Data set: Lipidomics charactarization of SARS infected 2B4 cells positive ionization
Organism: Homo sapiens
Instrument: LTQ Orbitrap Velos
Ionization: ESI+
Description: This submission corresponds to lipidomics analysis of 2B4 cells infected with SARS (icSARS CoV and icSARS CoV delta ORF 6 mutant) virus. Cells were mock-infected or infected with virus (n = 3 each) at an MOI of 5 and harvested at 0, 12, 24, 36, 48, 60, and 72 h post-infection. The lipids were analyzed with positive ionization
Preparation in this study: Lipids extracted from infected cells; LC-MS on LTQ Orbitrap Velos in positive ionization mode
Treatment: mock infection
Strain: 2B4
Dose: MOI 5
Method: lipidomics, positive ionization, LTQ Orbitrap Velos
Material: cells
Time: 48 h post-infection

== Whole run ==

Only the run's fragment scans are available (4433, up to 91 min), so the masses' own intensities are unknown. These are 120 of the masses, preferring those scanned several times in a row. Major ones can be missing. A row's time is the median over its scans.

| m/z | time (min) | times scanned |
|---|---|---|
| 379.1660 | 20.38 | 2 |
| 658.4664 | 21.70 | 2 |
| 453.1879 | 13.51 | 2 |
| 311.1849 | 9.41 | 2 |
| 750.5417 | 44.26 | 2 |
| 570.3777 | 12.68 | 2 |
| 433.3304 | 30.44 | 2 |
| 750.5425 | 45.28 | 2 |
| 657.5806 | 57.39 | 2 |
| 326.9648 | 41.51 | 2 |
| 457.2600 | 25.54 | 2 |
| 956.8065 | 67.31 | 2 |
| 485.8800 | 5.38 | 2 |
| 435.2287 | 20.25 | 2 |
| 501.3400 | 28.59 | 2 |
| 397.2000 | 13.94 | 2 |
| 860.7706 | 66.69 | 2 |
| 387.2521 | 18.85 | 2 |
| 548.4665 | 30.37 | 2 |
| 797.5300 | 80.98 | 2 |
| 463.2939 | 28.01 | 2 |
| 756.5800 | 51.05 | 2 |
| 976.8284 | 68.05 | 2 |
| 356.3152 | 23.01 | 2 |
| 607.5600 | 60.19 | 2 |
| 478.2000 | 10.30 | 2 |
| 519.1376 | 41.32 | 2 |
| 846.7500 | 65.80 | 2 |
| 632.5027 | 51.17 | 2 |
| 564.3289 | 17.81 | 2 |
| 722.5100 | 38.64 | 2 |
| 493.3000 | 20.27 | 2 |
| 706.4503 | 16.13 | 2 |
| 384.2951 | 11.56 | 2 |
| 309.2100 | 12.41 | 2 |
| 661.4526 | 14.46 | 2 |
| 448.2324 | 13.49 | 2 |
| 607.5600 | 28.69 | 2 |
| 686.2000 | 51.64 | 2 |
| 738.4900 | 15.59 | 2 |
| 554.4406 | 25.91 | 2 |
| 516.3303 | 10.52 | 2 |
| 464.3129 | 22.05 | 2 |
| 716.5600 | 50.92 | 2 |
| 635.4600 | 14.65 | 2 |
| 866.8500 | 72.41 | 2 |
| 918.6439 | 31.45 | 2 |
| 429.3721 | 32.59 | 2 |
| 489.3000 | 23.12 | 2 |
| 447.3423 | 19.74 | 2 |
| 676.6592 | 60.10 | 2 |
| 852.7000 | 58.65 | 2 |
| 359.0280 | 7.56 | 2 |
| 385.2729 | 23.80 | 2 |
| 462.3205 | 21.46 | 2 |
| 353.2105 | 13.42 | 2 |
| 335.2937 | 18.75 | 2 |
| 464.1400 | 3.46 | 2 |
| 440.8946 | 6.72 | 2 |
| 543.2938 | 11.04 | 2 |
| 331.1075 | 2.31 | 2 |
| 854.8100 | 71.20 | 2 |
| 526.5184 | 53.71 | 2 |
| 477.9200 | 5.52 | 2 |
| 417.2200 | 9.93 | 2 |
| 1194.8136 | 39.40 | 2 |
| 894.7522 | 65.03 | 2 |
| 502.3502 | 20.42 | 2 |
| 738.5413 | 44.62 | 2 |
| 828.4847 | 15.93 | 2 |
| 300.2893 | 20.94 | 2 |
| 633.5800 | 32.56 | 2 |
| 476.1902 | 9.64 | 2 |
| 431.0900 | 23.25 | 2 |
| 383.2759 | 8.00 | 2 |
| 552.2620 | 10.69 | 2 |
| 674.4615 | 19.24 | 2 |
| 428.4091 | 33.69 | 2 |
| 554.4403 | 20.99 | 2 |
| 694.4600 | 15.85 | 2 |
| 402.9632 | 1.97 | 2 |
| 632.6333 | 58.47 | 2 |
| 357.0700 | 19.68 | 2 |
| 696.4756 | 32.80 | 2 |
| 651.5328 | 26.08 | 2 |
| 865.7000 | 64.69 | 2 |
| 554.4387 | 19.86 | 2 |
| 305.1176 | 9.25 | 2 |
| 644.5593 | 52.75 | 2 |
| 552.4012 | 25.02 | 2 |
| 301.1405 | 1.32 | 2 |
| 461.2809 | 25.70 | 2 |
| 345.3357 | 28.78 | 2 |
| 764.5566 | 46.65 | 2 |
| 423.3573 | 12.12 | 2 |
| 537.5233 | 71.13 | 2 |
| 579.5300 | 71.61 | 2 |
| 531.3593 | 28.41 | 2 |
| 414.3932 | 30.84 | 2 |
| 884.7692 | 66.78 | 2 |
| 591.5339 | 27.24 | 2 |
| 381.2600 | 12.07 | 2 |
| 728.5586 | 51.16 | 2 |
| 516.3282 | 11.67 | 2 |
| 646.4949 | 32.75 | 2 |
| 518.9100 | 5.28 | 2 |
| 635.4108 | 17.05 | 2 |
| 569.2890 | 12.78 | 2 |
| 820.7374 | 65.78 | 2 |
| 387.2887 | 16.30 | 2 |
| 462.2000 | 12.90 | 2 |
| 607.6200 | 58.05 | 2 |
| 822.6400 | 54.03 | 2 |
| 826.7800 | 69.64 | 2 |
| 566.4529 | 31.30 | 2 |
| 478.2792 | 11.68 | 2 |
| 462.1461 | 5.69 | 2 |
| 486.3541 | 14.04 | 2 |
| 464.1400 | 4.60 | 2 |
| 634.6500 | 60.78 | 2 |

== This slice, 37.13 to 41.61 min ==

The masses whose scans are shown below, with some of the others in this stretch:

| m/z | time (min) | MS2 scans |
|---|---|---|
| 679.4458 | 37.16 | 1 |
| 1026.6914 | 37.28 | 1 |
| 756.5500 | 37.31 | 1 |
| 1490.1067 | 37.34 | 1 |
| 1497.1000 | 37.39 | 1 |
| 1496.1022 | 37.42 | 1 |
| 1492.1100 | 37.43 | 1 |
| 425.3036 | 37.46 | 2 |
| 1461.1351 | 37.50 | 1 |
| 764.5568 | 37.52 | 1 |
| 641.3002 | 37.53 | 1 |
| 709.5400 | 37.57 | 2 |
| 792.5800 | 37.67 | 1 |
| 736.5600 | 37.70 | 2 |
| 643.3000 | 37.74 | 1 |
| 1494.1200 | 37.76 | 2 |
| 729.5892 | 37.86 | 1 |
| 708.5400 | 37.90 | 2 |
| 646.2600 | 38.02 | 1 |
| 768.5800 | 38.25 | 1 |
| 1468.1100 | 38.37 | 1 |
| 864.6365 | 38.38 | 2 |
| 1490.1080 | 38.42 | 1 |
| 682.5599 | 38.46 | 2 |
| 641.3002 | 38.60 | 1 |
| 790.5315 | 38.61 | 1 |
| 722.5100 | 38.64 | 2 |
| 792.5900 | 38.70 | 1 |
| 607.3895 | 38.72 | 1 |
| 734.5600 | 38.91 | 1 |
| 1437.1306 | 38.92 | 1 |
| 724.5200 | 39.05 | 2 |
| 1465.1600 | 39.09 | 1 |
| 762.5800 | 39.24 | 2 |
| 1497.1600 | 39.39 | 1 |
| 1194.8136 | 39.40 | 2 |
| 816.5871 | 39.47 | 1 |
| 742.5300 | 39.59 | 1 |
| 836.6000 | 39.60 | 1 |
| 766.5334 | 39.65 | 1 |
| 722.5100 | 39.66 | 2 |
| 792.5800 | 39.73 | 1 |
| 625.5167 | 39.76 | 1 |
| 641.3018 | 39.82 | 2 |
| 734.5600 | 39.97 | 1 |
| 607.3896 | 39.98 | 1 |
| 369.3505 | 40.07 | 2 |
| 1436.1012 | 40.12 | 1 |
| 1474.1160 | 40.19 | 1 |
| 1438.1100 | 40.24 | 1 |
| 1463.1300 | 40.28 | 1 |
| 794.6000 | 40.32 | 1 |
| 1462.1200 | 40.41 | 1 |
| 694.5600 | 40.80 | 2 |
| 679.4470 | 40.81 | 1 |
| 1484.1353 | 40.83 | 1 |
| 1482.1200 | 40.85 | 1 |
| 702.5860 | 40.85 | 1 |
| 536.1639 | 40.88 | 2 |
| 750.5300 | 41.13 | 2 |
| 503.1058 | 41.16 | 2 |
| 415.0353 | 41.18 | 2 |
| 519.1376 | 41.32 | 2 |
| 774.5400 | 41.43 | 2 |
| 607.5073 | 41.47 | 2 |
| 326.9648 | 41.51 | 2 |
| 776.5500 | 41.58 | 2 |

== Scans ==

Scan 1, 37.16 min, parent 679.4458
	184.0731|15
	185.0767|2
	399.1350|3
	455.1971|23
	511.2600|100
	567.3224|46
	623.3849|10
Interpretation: C42H64O5P+; most likely C42H63O5P as [M+H]+. No structure assigned. Estimated probability 0.81. Class: Organic phosphoric acids and derivatives.
Peaks:
623.3849: C38H56O5P+ loss of C4H8
567.3224: C34H48O5P+
511.2600: C30H40O5P+
455.1971: C26H32O5P+

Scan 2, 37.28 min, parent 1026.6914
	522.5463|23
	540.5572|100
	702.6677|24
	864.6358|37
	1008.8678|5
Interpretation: Tentative composition C52H100NO18+. This scan alone may not settle the call. Much of the strong signal is not assigned to this ion.

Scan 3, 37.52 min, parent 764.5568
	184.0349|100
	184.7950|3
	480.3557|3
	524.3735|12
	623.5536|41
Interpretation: Tentative composition C44H79NO7P+. This scan alone may not settle the call.

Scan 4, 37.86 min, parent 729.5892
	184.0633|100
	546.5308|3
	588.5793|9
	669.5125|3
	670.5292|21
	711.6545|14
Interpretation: C41H82N2O6P+; most likely C41H81N2O6P as [M+H]+. No structure assigned. This scan alone may not settle the call. Estimated probability 0.78.
Peaks:
184.0633: C11H8N2O+•

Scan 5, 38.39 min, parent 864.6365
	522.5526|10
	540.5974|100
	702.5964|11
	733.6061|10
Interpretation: The ion is C46H90NO13+. This scan alone may not settle the call.

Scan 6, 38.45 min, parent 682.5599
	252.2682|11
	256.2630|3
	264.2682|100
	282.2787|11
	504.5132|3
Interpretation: Probably HexCer 34:1;O2, C40H77NO8, as [M+H-H2O]+. Estimated probability 0.81.
Peaks:
282.2787: C18H36NO+
264.2682: C18H34N+
252.2682: C17H34N+

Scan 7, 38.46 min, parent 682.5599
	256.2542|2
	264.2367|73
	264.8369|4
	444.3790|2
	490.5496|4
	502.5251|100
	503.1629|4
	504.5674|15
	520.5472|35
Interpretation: Reads as inorganic or metal-containing ion. Estimated probability 0.80.

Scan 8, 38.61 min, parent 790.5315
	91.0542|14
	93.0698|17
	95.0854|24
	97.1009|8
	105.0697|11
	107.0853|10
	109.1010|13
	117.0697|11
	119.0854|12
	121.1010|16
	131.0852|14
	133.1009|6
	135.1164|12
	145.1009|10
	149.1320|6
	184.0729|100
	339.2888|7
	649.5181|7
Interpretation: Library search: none. Formula: undetermined. Low-mass fragments fit 149.1320 C11H17+, 145.1009 C11H13+, 135.1164 C10H15+, 133.1009 C10H13+, 131.0852 C10H11+, 121.1010 C9H13+, 119.0854 C9H11+, 117.0697 C9H9+, 109.1010 C8H13+, 107.0853 C8H11+, 105.0697 C8H9+, 97.1009 C7H13+, 95.0854 C7H11+, 93.0698 C7H9+, 91.0542 C7H7+.

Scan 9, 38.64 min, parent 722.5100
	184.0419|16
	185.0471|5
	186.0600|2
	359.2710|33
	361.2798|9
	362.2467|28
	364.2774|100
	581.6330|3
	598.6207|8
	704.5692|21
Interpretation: The ion is C41H73NO7P+. Estimated probability 0.94. Class: Glycerophospholipids. This scan alone may not settle the call.
Peaks:
362.2467: C25H32NO+
359.2710: C20H40O3P+

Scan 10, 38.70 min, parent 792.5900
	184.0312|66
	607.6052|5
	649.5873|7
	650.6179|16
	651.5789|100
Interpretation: Tentative composition C46H83NO7P+. This scan alone may not settle the call.

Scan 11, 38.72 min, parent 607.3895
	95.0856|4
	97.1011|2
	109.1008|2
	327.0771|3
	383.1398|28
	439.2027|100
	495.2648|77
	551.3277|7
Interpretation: C38H56O4P+; most likely C38H55O4P as [M+H]+. No structure assigned. Estimated probability 0.87.
Peaks:
551.3277: C34H48O4P+ loss of C4H8
495.2648: C30H40O4P+
439.2027: C26H32O4P+
383.1398: C22H24O4P+
95.0856: C7H11+
Structure candidates for C38H55O4P [M+H]+, most likely first:
CC(C)(C)c1ccc(OP(=O)(Oc2ccc(C(C)(C)C)cc2C(C)(C)C)Oc2ccc(C(C)(C)C)cc2C(C)(C)C)cc1 (in silico) 16%
(2-tert-butylphenyl) bis(2,4-ditert-butylphenyl) phosphate, CC(C)(C)c1ccc(OP(=O)(Oc2ccccc2C(C)(C)C)Oc2ccc(C(C)(C)C)cc2C(C)(C)C)c(C(C)(C)C)c1 4%
none of these 80%

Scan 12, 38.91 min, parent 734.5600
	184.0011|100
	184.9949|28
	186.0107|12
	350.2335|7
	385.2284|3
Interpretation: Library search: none. Formula candidates: C40H82NO6P2+, score 0.43.

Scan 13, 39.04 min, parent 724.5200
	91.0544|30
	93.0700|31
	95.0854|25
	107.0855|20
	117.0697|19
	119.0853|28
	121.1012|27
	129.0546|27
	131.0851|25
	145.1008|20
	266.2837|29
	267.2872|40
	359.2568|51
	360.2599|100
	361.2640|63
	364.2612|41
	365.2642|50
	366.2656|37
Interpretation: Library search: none. Formula: undetermined. Low-mass fragments fit 145.1008 C11H13+, 131.0851 C10H11+, 129.0546 C6H9O3+, 121.1012 C9H13+, 119.0853 C9H11+, 117.0697 C9H9+, 107.0855 C8H11+, 95.0854 C7H11+, 93.0700 C7H9+, 91.0544 C7H7+. Commonly read as 91.0544 (benzyl or tropylium), though other structures fit.

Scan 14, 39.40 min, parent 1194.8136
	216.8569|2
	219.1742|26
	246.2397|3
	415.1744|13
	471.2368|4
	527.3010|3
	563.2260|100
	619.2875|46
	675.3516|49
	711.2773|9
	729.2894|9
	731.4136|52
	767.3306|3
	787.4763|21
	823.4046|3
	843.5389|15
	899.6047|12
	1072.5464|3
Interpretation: Tentative composition C73H112NO12+. Estimated probability 0.35.
Peaks:
843.5389: C52H75O9+
787.4763: C48H67O9+
731.4136: C44H59O9+
729.2894: C41H45O12+
675.3516: C40H51O9+
471.2368: C27H35O7+
415.1744: C23H27O7+
219.1742: C15H23O+

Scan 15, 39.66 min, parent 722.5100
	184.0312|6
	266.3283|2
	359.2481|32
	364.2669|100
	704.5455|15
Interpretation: Tentative composition C41H73NO7P+.

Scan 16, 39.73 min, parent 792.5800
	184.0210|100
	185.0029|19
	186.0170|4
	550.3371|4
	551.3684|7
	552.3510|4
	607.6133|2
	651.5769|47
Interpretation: Tentative composition C46H81NO7P+. The selected precursor is its M+2 isotope peak.

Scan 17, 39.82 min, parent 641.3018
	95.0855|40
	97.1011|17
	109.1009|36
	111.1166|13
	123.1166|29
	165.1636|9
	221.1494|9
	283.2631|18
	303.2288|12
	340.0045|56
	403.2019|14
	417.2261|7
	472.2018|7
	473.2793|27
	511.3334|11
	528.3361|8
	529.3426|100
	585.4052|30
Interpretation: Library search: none. Formula: undetermined. Low-mass fragments fit 165.1636 C12H21+, 123.1166 C9H15+, 111.1166 C8H15+, 109.1009 C8H13+, 97.1011 C7H13+, 95.0855 C7H11+.

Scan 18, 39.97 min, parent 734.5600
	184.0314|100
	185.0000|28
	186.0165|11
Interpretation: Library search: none. Formula candidates: C40H82NO6P2+, score 0.50. The first would be C40H81NO6P2 as [M+H]+.

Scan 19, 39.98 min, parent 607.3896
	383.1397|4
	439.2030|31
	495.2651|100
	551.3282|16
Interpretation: C38H56O4P+; most likely C38H55O4P as [M+H]+. No structure assigned. Estimated probability 0.88.
Peaks:
551.3282: C34H48O4P+ loss of C4H8
495.2651: C30H40O4P+
439.2030: C26H32O4P+
Structure candidates for C38H55O4P [M+H]+, most likely first:
CC(C)(C)c1ccc(OP(=O)(Oc2ccc(C(C)(C)C)cc2C(C)(C)C)Oc2ccc(C(C)(C)C)cc2C(C)(C)C)cc1 (in silico) 16%
(2-tert-butylphenyl) bis(2,4-ditert-butylphenyl) phosphate, CC(C)(C)c1ccc(OP(=O)(Oc2ccccc2C(C)(C)C)Oc2ccc(C(C)(C)C)cc2C(C)(C)C)c(C(C)(C)C)c1 4%
none of these 80%

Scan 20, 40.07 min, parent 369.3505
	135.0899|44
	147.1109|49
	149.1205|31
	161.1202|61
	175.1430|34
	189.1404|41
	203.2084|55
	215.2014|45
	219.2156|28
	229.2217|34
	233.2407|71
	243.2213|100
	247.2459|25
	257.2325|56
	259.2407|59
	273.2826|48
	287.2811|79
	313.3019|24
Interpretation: Tentative composition C27H45+. This scan alone may not settle the call. Much of the strong signal is not assigned to this ion.

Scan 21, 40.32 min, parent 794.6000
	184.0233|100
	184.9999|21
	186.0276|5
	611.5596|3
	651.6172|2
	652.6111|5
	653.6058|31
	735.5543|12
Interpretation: Tentative composition C46H85NO7P+. This scan alone may not settle the call.

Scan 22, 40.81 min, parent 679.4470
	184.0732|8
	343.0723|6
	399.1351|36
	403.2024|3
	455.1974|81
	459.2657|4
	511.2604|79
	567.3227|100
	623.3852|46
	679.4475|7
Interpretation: C42H64O5P+; most likely C42H63O5P as [M+H]+. No structure assigned. Estimated probability 0.81. Class: Organic phosphoric acids and derivatives.
Peaks:
679.4475: C42H64O5P+ precursor
623.3852: C38H56O5P+ loss of C4H8
567.3227: C34H48O5P+
511.2604: C30H40O5P+
459.2657: C27H40O4P+
455.1974: C26H32O5P+
399.1351: C22H24O5P+
343.0723: C18H16O5P+

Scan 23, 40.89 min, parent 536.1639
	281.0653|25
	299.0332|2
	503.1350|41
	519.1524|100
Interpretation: Reads as siloxane background ion. This scan alone may not settle the call. Estimated probability 0.93.

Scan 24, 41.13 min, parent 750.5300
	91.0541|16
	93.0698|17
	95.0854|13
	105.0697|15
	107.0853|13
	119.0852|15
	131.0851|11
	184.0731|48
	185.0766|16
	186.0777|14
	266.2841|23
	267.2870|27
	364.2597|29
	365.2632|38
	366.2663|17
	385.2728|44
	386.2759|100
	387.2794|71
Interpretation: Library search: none. Formula: undetermined. Low-mass fragments fit 131.0851 C10H11+, 119.0852 C9H11+, 107.0853 C8H11+, 105.0697 C8H9+, 95.0854 C7H11+, 93.0698 C7H9+, 91.0541 C7H7+. Commonly read as 91.0541 (benzyl or tropylium), though other structures fit.

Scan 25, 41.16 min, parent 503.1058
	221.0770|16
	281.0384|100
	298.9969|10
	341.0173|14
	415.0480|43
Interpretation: Reads as siloxane background ion. This scan alone may not settle the call. Estimated probability 0.93.

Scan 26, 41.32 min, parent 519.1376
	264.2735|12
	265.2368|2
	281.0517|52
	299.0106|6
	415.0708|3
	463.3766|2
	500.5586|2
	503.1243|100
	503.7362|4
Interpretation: Reads as siloxane background ion. This scan alone may not settle the call. Estimated probability 0.93.

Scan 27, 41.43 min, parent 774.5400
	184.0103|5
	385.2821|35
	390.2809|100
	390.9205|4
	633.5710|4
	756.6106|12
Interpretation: The ion is C45H77NO7P+. This scan alone may not settle the call.

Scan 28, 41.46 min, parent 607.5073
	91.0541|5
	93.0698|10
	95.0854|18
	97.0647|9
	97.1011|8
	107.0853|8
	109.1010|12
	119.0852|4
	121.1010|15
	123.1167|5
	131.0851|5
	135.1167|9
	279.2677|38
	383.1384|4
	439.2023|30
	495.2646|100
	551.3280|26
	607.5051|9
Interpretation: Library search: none. Formula: undetermined. Low-mass fragments fit 135.1167 C10H15+, 121.1010 C9H13+, 109.1010 C8H13+, 107.0853 C8H11+, 97.1011 C7H13+, 97.0647 C6H9O+, 95.0854 C7H11+, 93.0698 C7H9+, 91.0541 C7H7+.

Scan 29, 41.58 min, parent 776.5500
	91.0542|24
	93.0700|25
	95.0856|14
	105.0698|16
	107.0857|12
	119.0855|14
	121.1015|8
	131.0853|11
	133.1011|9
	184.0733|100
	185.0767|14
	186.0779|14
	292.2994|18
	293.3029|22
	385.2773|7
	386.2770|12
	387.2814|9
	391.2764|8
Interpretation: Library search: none. Formula: undetermined. Low-mass fragments fit 133.1011 C10H13+, 131.0853 C10H11+, 121.1015 C9H13+, 119.0855 C9H11+, 107.0857 C8H11+, 105.0698 C8H9+, 95.0856 C7H11+, 93.0700 C7H9+, 91.0542 C7H7+. Commonly read as 91.0542 (benzyl or tropylium), though other structures fit.

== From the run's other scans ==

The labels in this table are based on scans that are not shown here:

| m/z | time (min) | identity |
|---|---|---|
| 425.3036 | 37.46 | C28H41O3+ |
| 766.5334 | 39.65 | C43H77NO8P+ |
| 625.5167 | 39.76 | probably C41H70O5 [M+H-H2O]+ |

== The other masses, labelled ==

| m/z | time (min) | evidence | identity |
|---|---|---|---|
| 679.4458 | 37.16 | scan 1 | probably C42H63O5P [M+H]+ |
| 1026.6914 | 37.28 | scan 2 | tentatively C52H100NO18+ (the spectrum may be mixed) |
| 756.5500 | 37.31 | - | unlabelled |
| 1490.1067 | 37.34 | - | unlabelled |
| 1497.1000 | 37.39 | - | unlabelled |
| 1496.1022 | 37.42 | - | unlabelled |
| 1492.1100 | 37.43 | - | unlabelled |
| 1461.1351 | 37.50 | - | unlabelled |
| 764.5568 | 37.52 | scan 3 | tentatively C44H79NO7P+ |
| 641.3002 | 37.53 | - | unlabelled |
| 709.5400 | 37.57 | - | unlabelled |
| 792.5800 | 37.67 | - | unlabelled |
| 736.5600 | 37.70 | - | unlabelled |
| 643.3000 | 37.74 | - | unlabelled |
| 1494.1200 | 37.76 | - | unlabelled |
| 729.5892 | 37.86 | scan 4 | probably C41H81N2O6P [M+H]+ |
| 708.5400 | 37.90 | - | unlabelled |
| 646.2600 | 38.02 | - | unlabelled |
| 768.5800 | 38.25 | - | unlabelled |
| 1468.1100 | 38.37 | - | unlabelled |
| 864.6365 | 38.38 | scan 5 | probably C46H90NO13+ |
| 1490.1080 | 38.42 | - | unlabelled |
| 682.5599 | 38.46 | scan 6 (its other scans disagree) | likely HexCer 34:1;O2, C40H77NO8 [M+H-H2O]+ |
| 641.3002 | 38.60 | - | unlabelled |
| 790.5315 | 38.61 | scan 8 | unlabelled |
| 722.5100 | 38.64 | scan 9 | probably C41H73NO7P+ |
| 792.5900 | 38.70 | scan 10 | tentatively C46H83NO7P+ |
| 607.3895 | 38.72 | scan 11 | probably C38H55O4P [M+H]+ |
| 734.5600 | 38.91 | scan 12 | unlabelled |
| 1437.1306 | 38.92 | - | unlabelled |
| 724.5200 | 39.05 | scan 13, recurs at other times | unlabelled (perhaps background, or a peak's tail) |
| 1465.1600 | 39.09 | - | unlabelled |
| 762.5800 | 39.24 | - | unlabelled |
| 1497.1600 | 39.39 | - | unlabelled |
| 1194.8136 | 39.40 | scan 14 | tentatively C73H112NO12+ |
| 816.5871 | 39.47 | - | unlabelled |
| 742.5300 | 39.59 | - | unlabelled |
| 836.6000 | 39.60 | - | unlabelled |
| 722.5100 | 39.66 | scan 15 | tentatively C41H73NO7P+ |
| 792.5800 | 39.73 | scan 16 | perhaps an isotope peak of C46H81NO7P+ |
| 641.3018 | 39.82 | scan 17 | unlabelled |
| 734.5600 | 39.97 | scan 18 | unlabelled |
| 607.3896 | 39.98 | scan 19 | probably C38H55O4P [M+H]+ |
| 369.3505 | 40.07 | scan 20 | tentatively C27H45+ (the spectrum may be mixed) |
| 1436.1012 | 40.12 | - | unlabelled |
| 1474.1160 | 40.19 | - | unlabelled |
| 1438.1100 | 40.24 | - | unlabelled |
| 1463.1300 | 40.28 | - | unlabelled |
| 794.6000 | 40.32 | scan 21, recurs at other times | tentatively C46H85NO7P+ (perhaps background, or a peak's tail) |
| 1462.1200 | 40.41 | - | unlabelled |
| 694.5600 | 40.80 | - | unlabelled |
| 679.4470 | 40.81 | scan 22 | probably C42H63O5P [M+H]+ |
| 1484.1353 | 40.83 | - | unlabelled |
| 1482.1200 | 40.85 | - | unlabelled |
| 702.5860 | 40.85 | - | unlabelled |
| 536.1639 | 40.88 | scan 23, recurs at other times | probably a siloxane background ion (perhaps background, or a peak's tail) |
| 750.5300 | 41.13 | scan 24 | unlabelled |
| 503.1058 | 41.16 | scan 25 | probably a siloxane background ion |
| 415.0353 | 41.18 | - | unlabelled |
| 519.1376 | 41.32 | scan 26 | probably a siloxane background ion |
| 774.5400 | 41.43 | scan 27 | probably C45H77NO7P+ |
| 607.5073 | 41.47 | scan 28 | unlabelled |
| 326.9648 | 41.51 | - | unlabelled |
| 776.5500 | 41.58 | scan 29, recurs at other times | unlabelled (perhaps background, or a peak's tail) |